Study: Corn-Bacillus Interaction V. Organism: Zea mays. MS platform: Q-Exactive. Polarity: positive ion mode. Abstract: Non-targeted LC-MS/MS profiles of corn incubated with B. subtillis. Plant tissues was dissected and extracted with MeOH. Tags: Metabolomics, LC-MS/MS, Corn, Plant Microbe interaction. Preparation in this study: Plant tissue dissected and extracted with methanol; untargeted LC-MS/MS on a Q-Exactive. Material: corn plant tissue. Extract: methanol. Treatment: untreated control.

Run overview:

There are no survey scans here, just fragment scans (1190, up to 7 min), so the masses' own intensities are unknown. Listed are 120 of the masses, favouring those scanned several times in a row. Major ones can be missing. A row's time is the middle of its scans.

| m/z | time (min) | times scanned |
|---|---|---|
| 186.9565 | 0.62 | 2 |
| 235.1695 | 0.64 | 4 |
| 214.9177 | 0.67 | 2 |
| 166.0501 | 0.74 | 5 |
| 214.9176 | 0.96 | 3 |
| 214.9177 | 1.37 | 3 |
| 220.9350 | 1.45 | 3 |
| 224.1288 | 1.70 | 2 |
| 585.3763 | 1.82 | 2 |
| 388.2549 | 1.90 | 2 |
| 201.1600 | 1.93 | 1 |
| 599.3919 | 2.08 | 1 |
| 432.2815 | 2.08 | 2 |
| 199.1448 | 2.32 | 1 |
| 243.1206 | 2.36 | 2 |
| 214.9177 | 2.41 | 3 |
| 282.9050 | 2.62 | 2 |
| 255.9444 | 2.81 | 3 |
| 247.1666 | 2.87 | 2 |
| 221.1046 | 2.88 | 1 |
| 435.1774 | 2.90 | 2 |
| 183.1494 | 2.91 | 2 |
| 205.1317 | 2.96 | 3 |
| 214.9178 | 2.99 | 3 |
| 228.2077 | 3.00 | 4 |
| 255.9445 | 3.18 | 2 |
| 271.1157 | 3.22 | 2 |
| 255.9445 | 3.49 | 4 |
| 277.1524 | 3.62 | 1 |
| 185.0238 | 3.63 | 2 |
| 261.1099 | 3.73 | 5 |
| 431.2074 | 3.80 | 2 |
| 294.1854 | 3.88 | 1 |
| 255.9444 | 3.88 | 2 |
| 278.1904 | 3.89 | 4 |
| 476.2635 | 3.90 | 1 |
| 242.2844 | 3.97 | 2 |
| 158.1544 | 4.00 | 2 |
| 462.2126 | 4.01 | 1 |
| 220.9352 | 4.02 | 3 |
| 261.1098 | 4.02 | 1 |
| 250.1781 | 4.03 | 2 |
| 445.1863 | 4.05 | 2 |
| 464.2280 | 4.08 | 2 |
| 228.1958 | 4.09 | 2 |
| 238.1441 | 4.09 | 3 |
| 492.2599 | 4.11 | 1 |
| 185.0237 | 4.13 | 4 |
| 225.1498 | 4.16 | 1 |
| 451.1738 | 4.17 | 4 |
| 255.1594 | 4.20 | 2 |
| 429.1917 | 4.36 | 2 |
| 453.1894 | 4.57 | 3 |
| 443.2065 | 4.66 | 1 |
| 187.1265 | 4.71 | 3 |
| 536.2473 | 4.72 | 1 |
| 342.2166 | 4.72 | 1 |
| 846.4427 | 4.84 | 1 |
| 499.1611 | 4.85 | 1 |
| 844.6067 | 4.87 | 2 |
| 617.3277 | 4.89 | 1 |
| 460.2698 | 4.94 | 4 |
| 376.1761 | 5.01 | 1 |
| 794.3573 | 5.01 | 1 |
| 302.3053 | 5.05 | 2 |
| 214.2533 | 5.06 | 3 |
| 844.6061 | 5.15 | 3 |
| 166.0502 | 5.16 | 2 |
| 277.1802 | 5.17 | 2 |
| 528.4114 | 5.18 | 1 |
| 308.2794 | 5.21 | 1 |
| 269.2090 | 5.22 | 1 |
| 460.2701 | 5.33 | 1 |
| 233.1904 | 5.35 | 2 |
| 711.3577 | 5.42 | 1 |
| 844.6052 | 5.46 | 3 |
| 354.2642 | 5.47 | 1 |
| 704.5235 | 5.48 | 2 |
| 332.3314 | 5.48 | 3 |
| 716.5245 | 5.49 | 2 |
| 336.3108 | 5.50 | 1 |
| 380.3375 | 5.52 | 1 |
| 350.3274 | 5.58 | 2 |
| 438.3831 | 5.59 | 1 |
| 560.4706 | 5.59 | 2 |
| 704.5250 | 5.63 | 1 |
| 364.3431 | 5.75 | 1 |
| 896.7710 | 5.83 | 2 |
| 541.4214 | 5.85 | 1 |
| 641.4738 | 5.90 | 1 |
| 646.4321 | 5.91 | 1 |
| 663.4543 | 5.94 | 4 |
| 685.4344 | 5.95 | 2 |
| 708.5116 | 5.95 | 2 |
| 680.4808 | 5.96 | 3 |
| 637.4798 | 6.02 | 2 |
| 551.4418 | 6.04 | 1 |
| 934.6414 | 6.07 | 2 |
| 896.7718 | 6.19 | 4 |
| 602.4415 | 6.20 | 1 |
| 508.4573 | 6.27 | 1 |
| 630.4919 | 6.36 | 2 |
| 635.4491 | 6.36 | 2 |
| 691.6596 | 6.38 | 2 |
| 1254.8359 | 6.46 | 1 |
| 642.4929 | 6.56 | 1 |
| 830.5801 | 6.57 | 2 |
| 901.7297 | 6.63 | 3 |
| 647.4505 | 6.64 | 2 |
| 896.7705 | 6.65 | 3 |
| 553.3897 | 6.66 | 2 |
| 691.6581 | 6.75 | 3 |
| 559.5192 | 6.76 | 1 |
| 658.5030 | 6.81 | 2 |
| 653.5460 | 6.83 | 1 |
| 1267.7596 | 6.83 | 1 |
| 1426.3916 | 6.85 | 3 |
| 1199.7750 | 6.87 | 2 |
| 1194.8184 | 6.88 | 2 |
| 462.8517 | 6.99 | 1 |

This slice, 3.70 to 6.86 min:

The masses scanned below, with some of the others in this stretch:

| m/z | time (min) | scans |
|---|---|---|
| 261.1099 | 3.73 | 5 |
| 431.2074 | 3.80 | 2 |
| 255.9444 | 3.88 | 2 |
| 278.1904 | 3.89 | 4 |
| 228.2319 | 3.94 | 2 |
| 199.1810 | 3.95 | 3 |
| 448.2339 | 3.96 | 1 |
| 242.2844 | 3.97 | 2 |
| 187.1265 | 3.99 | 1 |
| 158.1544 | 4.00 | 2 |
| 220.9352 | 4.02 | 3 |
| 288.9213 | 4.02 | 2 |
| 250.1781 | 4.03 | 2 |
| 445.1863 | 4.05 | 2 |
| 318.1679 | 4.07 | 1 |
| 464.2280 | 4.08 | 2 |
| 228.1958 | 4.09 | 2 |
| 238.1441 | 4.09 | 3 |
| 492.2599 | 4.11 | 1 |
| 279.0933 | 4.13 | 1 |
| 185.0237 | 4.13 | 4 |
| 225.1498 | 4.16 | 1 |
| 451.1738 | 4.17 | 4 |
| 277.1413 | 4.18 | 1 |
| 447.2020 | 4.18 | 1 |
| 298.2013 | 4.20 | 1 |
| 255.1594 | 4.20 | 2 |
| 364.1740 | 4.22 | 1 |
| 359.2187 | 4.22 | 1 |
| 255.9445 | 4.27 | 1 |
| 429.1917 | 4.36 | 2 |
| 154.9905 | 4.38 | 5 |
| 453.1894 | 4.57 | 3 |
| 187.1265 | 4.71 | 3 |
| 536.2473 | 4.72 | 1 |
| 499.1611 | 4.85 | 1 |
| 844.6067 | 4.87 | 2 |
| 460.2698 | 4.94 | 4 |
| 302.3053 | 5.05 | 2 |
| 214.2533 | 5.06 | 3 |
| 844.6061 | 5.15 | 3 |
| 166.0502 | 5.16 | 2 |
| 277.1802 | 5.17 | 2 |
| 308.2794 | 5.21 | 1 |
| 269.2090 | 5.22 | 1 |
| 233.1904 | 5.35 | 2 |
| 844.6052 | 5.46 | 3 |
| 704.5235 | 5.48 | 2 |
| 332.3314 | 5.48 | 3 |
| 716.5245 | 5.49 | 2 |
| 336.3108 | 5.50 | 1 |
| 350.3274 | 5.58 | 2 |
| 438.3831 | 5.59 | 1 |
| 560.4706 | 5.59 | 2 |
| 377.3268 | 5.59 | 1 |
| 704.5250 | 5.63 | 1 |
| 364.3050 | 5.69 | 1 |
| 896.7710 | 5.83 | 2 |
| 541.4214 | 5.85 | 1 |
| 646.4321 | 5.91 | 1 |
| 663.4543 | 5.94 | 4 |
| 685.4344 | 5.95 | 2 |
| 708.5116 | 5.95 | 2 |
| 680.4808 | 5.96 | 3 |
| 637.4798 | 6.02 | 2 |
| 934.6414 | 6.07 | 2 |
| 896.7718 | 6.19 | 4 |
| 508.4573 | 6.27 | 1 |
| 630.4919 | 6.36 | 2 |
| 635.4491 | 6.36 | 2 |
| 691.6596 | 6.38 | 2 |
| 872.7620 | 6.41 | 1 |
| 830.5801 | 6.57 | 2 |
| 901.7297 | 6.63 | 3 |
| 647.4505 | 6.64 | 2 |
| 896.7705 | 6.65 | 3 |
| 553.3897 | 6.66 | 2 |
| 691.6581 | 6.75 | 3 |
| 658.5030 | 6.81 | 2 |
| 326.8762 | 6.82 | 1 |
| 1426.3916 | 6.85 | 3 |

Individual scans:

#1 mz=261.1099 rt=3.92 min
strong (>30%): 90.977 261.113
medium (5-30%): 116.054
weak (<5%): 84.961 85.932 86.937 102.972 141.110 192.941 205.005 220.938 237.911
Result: Reads as inorganic or metal-containing ion. (p = 0.80)

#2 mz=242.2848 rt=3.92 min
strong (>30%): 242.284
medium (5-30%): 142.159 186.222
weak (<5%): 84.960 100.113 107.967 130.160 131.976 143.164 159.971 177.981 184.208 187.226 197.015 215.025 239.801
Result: [M]+ of C16H36N; best candidate, uncertain: Tetrabutylammonium, CCCC[N+](CCCC)(CCCC)CCCC. (p = 0.61). Class: Organonitrogen compounds. A better scan would help confirm this.
Ranked candidates for C16H36N [M]+:
- 61% Tetrabutylammonium, CCCC[N+](CCCC)(CCCC)CCCC
- 3% dibutyl-heptyl-methylazanium, CCCCCCC[N+](C)(CCCC)CCCC
- 36% none of these
Fragment ions:
- m/z 130.160 C8H20N+
- m/z 142.159 C9H20N+
- m/z 186.222 C12H28N+
- m/z 242.284 C16H36N+ (precursor)

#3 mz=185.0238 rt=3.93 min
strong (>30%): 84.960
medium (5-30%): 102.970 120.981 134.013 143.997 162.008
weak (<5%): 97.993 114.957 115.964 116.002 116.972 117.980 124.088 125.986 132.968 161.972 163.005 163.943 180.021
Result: Reads as calcium adduct ion (CaC5H9N2O3+). (p = 0.93)

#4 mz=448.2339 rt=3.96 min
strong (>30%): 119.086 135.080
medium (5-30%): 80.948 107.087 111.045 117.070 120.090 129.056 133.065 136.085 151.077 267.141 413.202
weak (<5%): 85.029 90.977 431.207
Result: Ion formula probably C24H34NO7+. (p = 0.68).
Fragment ions:
- m/z 85.029 C4H5O2+
- m/z 107.087 C8H11+
- m/z 117.070 C9H9+
- m/z 119.086 C9H11+
- m/z 133.065 C9H9O+
- m/z 135.080 C9H11O+
- m/z 431.207 C24H31O7+

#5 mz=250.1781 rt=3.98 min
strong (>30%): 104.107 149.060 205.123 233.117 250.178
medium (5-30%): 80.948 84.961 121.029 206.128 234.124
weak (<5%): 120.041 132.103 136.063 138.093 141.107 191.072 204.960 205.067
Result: Composition C13H25NNaO2+; not identified further. Another ion of the same compound would help confirm this. Some main peaks are unassigned, so the spectrum may be mixed.

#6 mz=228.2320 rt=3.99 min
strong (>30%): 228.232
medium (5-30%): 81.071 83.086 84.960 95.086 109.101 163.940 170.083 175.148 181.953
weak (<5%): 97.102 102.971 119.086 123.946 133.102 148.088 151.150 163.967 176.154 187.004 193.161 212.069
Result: Ion formula probably C14H30NO+.

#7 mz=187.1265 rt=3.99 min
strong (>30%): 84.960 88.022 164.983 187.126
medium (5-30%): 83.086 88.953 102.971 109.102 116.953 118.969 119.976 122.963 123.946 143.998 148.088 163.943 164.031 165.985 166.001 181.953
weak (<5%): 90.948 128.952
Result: Ion formula probably C9H19N2S+. Some main peaks are unassigned, so the spectrum may be mixed.

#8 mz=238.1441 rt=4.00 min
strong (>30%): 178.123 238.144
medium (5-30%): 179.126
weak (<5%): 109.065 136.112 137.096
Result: C13H20NO3+; most likely C13H19NO3 as [M+H]+. No structure assigned. (p = 0.77).
Fragment ions:
- m/z 109.065 C7H9O+
- m/z 136.112 C9H14N+
- m/z 178.123 C11H16NO+
- m/z 238.144 C13H20NO3+ (precursor)

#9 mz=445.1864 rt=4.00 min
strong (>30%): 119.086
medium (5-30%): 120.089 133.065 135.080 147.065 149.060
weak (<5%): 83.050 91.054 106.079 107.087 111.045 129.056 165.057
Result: C24H29O8+; most likely C24H28O8 as [M+H]+. No structure assigned. (p = 0.76).
Fragment ions:
- m/z 91.054 C7H7+
- m/z 119.086 C9H11+
- m/z 133.065 C9H9O+
- m/z 135.080 C9H11O+
- m/z 147.065 C6H11O4+
- m/z 149.060 C9H9O2+

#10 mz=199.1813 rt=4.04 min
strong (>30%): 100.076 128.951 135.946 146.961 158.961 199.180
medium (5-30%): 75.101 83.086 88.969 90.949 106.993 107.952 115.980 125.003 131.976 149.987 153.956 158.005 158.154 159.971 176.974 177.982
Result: Ion formula probably C11H23N2O+. Another ion of the same compound would help confirm this. Some main peaks are unassigned, so the spectrum may be mixed.

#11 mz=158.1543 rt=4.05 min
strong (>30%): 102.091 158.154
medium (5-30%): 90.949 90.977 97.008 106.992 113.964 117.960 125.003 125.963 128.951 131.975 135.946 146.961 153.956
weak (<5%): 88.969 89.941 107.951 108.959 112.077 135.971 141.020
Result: Ion formula probably C9H20NO+.

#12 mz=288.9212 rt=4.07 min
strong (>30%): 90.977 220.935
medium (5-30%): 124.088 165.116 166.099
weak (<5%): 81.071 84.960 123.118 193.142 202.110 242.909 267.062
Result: Reads as inorganic or metal-containing ion. (p = 0.80)

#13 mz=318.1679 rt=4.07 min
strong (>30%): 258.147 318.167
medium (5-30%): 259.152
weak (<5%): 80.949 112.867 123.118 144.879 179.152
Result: C16H25NNaO4+; most likely C16H25NO4 as [M+Na]+. No structure assigned. (p = 0.72).
Fragment ions:
- m/z 123.118 C9H15+
- m/z 258.147 C14H21NNaO2+
- m/z 318.167 C16H25NNaO4+ (precursor)

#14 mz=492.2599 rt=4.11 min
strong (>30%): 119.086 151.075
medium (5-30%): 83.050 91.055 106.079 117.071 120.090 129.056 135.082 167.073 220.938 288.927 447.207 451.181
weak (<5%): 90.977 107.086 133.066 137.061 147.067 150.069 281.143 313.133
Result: Formula: undetermined. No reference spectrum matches.

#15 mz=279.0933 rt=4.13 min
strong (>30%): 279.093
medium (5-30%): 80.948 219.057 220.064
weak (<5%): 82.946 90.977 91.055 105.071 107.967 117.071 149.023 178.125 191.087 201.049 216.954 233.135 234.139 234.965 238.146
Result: Ion formula probably C18H16OP+.

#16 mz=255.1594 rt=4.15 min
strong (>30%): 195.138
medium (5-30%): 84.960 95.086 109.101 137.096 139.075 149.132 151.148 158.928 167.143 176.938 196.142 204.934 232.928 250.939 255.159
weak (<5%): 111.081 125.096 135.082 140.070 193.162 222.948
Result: C14H23O4+; most likely C14H22O4 as [M+H]+. No structure assigned. (p = 0.88).
Fragment ions:
- m/z 95.086 C7H11+
- m/z 109.101 C8H13+
- m/z 111.081 C7H11O+
- m/z 125.096 C8H13O+
- m/z 137.096 C9H13O+
- m/z 139.075 C8H11O2+
- m/z 149.132 C11H17+
- m/z 151.148 C11H19+
- m/z 167.143 C11H19O+
- m/z 195.138 C12H19O2+
- m/z 255.159 C14H23O4+ (precursor)

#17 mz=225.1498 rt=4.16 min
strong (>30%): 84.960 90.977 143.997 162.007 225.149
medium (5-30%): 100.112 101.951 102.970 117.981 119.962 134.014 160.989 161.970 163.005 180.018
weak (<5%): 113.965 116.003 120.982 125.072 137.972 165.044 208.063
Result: Ion formula probably C13H21O3+. A better scan would help confirm this. Some main peaks are unassigned, so the spectrum may be mixed.

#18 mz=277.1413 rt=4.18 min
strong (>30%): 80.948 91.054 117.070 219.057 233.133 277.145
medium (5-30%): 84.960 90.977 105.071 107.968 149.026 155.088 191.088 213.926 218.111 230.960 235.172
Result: Comes out with scan 16, and the two masses fit one molecule, C14H22O4, as [M+H]+ there and [M+Na]+ here. Going by this scan only: Formula: undetermined. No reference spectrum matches.

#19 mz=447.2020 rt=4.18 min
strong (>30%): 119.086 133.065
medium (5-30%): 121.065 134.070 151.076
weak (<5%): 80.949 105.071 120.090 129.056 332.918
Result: C24H31O8+; most likely C24H30O8 as [M+H]+. No structure assigned. (p = 0.72).
Ranked candidates for C24H30O8 [M+H]+:
- 13% COc1ccc(C2OC3COC(c4ccc(C)c(C)c4)OC3C(C(O)CO)O2)cc1OC
- 9% COc1ccc(C2OCC3OC(c4ccc(C)c(C)c4)OC(C(O)CO)C3O2)cc1OC
- 78% none of these
Fragment ions:
- m/z 119.086 C9H11+
- m/z 121.065 C8H9O+
- m/z 133.065 C9H9O+
- m/z 151.076 C9H11O2+

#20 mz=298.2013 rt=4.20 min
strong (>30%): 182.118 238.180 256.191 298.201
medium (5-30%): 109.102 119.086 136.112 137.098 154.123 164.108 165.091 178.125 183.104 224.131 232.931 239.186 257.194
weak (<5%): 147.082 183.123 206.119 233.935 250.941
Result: Ion formula probably C16H28NO4+. (p = 0.81).
Fragment ions:
- m/z 119.086 C9H11+
- m/z 136.112 C9H14N+
- m/z 154.123 C9H16NO+
- m/z 164.108 C10H14NO+
- m/z 165.091 C10H13O2+
- m/z 182.118 C10H16NO2+
- m/z 238.180 C14H24NO2+
- m/z 256.191 C14H26NO3+
- m/z 298.201 C16H28NO4+ (precursor)

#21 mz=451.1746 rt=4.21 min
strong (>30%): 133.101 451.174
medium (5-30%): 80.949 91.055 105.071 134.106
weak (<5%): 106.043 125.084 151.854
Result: Ion formula probably C24H28NaO7+. A better scan would help confirm this. (p = 0.67).
Fragment ions:
- m/z 91.055 C7H7+
- m/z 133.101 C10H13+
- m/z 451.174 C24H28NaO7+ (precursor)

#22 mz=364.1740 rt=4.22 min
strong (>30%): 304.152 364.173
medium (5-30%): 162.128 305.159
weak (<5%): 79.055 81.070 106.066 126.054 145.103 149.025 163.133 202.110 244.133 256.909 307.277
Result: C17H27NNaO6+; most likely C17H27NO6 as [M+Na]+. No structure assigned. (p = 0.71).
Fragment ions:
- m/z 79.055 C6H7+
- m/z 81.070 C6H9+
- m/z 162.128 C11H16N+
- m/z 244.133 C15H18NO2+
- m/z 304.152 C15H23NNaO4+
- m/z 364.173 C17H27NNaO6+ (precursor)

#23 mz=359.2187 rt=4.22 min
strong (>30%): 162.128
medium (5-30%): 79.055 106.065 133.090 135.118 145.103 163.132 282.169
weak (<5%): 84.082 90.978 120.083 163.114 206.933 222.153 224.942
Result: Elutes with scan 22, and together they fit one molecule, C17H27NO6, as [M+Na]+ there and [M+NH4]+ here. So this ion is probably C17H31N2O6+.
Fragment ions:
- m/z 79.055 C6H7+
- m/z 84.082 C5H10N+
- m/z 106.065 C7H8N+
- m/z 162.128 C11H16N+
- m/z 282.169 C15H24NO4+

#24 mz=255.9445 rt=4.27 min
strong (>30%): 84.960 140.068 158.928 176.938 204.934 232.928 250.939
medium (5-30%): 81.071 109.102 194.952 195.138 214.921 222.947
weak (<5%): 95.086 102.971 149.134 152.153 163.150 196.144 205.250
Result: Reads as inorganic or metal-containing ion. (p = 0.80)

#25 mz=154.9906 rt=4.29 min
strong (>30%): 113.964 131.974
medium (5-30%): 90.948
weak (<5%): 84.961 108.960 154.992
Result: Reads as inorganic or metal-containing ion. (p = 0.80)

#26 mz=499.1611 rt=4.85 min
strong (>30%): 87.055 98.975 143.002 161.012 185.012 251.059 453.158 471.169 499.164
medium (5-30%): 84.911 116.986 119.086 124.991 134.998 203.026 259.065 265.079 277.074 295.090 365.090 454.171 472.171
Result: Formula: undetermined. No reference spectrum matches.

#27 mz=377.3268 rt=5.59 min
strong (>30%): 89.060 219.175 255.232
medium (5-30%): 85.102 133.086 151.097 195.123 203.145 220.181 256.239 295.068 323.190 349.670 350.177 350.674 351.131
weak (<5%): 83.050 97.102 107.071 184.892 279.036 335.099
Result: Composition C21H45O5+; not identified further. A better scan would help confirm this. Some main peaks are unassigned, so the spectrum may be mixed.

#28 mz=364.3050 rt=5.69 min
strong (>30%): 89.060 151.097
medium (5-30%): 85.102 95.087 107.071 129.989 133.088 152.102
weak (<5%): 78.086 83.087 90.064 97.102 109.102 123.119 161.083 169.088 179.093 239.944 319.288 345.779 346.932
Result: C19H42NO5+; most likely C19H38O5 as [M+NH4]+. No structure assigned. A better scan would help confirm this. (p = 0.70).
Ranked candidates for C19H38O5 [M+NH4]+:
- 22% 2-[2-(2-dodecoxyethoxy)ethoxy]ethyl formate, CCCCCCCCCCCCOCCOCCOCCOC=O
- 78% none of these
Fragment ions:
- m/z 85.102 C6H13+
- m/z 95.087 C7H11+
- m/z 107.071 C4H11O3+
- m/z 151.097 C6H15O4+

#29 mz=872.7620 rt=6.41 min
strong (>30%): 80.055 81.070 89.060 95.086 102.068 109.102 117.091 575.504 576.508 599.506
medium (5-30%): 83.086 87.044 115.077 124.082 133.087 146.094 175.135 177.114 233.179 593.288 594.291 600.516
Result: Ion formula probably C55H100NO6+.

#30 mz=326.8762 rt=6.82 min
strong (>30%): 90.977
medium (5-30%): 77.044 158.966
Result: Reads as inorganic or metal-containing ion. A better scan would help confirm this. (p = 0.71)

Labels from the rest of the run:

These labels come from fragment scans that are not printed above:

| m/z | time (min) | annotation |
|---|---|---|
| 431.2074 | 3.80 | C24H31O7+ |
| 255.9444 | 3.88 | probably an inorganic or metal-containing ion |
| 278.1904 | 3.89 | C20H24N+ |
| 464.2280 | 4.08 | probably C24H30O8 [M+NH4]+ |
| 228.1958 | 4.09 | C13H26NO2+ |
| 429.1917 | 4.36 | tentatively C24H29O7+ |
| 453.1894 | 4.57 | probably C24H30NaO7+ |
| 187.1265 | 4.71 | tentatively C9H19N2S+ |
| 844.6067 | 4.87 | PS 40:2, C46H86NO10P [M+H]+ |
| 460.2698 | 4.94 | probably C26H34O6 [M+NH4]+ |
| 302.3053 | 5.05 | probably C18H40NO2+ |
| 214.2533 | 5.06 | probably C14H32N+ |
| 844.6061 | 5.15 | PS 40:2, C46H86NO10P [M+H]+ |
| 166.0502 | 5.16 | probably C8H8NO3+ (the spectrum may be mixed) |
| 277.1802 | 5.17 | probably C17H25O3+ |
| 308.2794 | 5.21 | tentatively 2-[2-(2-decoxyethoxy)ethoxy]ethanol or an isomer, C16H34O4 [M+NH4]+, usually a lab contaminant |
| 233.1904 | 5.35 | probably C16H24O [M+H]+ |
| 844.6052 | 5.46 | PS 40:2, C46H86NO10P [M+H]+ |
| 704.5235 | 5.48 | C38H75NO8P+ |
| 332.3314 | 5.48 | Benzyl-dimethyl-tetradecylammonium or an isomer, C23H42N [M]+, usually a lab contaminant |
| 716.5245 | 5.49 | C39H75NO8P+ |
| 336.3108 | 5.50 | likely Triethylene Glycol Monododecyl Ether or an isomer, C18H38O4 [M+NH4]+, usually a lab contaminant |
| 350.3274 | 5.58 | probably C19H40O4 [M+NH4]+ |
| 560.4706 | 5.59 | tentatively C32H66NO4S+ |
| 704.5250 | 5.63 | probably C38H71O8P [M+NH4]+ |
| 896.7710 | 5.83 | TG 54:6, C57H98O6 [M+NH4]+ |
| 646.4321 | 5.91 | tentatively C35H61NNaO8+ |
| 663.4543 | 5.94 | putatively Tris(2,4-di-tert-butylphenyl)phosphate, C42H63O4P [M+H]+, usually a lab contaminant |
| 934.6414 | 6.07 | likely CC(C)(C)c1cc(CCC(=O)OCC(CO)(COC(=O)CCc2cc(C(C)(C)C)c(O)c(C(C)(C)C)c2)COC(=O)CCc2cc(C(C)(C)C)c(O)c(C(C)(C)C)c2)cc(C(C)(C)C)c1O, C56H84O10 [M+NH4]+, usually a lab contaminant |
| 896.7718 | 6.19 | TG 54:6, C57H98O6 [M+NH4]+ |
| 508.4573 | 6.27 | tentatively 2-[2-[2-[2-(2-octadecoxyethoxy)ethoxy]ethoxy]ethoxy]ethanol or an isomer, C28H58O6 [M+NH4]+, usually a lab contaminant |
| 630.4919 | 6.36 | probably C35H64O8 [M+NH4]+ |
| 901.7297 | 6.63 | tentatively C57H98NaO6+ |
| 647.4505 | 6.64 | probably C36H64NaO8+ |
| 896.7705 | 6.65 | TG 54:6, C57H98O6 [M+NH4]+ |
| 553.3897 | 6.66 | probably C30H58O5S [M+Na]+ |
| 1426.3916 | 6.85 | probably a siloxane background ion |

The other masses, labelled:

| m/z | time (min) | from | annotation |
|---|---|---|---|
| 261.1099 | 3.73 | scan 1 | probably an inorganic or metal-containing ion |
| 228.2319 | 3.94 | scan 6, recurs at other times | tentatively C14H30NO+ (perhaps background, or a peak's tail) |
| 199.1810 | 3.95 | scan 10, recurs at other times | tentatively C11H23N2O+ (the spectrum may be mixed) (perhaps background, or a peak's tail) |
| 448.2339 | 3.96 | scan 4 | tentatively C24H34NO7+ |
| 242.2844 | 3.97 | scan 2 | tentatively Tetrabutylammonium, C16H36N [M]+, usually a lab contaminant |
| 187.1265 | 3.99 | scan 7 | tentatively C9H19N2S+ (the spectrum may be mixed) |
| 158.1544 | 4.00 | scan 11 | tentatively C9H20NO+ |
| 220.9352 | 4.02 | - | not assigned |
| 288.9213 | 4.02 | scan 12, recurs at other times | probably an inorganic or metal-containing ion (perhaps background, or a peak's tail) |
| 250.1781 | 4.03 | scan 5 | probably C13H25NNaO2+ (the spectrum may be mixed) |
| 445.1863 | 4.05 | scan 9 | probably C24H28O8 [M+H]+ |
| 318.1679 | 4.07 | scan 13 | probably C16H25NO4 [M+Na]+ |
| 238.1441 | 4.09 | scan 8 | probably C13H19NO3 [M+H]+ |
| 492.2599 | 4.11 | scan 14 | not assigned |
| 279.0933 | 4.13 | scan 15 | tentatively C18H16OP+ |
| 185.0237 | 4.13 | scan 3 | probably a calcium adduct ion |
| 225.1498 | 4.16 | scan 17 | tentatively C13H21O3+ (the spectrum may be mixed) |
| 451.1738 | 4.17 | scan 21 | tentatively C24H28NaO7+ |
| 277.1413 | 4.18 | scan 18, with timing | probably [M+Na]+ of the molecule that gives 255.1594 (C14H22O4) |
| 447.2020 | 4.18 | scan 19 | probably C24H30O8 [M+H]+ |
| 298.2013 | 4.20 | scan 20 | tentatively C16H28NO4+ |
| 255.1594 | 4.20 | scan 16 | probably C14H22O4 [M+H]+ |
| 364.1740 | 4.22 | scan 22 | probably C17H27NO6 [M+Na]+ |
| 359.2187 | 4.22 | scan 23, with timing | probably [M+NH4]+ of the molecule that gives 364.1740 (C17H27NO6) |
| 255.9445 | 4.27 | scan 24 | probably an inorganic or metal-containing ion |
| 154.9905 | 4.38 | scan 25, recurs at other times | probably an inorganic or metal-containing ion (perhaps background, or a peak's tail) |
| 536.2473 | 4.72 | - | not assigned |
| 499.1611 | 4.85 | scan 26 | not assigned |
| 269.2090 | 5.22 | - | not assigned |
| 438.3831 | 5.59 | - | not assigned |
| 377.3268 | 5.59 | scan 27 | probably C21H45O5+ (the spectrum may be mixed) |
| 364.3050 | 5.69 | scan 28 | probably C19H38O5 [M+NH4]+ |
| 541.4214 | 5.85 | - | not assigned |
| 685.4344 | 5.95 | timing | probably [M+Na]+ of the molecule that gives 663.4543 (putatively Tris(2,4-di-tert-butylphenyl)phosphate), usually a lab contaminant |
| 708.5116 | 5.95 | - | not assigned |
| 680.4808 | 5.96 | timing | probably [M+NH4]+ of the molecule that gives 663.4543 (putatively Tris(2,4-di-tert-butylphenyl)phosphate), usually a lab contaminant |
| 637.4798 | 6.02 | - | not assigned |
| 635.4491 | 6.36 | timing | probably [M+Na]+ of the molecule that gives 630.4919 (C35H64O8) |
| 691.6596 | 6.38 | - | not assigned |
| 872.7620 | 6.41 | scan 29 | perhaps an isotope peak of C55H100NO6+ |
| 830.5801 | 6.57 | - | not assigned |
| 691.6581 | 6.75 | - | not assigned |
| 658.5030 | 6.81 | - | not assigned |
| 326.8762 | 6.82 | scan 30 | probably an inorganic or metal-containing ion |

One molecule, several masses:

- At 4.20 min, 2 masses probably come from one molecule, C14H22O4: 255.1594 [M+H]+ and 277.1413 [M+Na]+.
- At 4.22 min, 2 masses probably come from one molecule, C17H27NO6: 364.1740 [M+Na]+ and 359.2187 [M+NH4]+.
- At 5.94 min, 3 masses probably come from one molecule, putatively Tris(2,4-di-tert-butylphenyl)phosphate (C42H63O4P), usually a lab contaminant: 663.4543 [M+H]+, 685.4344 [M+Na]+ and 680.4808 [M+NH4]+.
- At 6.36 min, 2 masses probably come from one molecule, C35H64O8: 630.4919 [M+NH4]+ and 635.4491 [M+Na]+.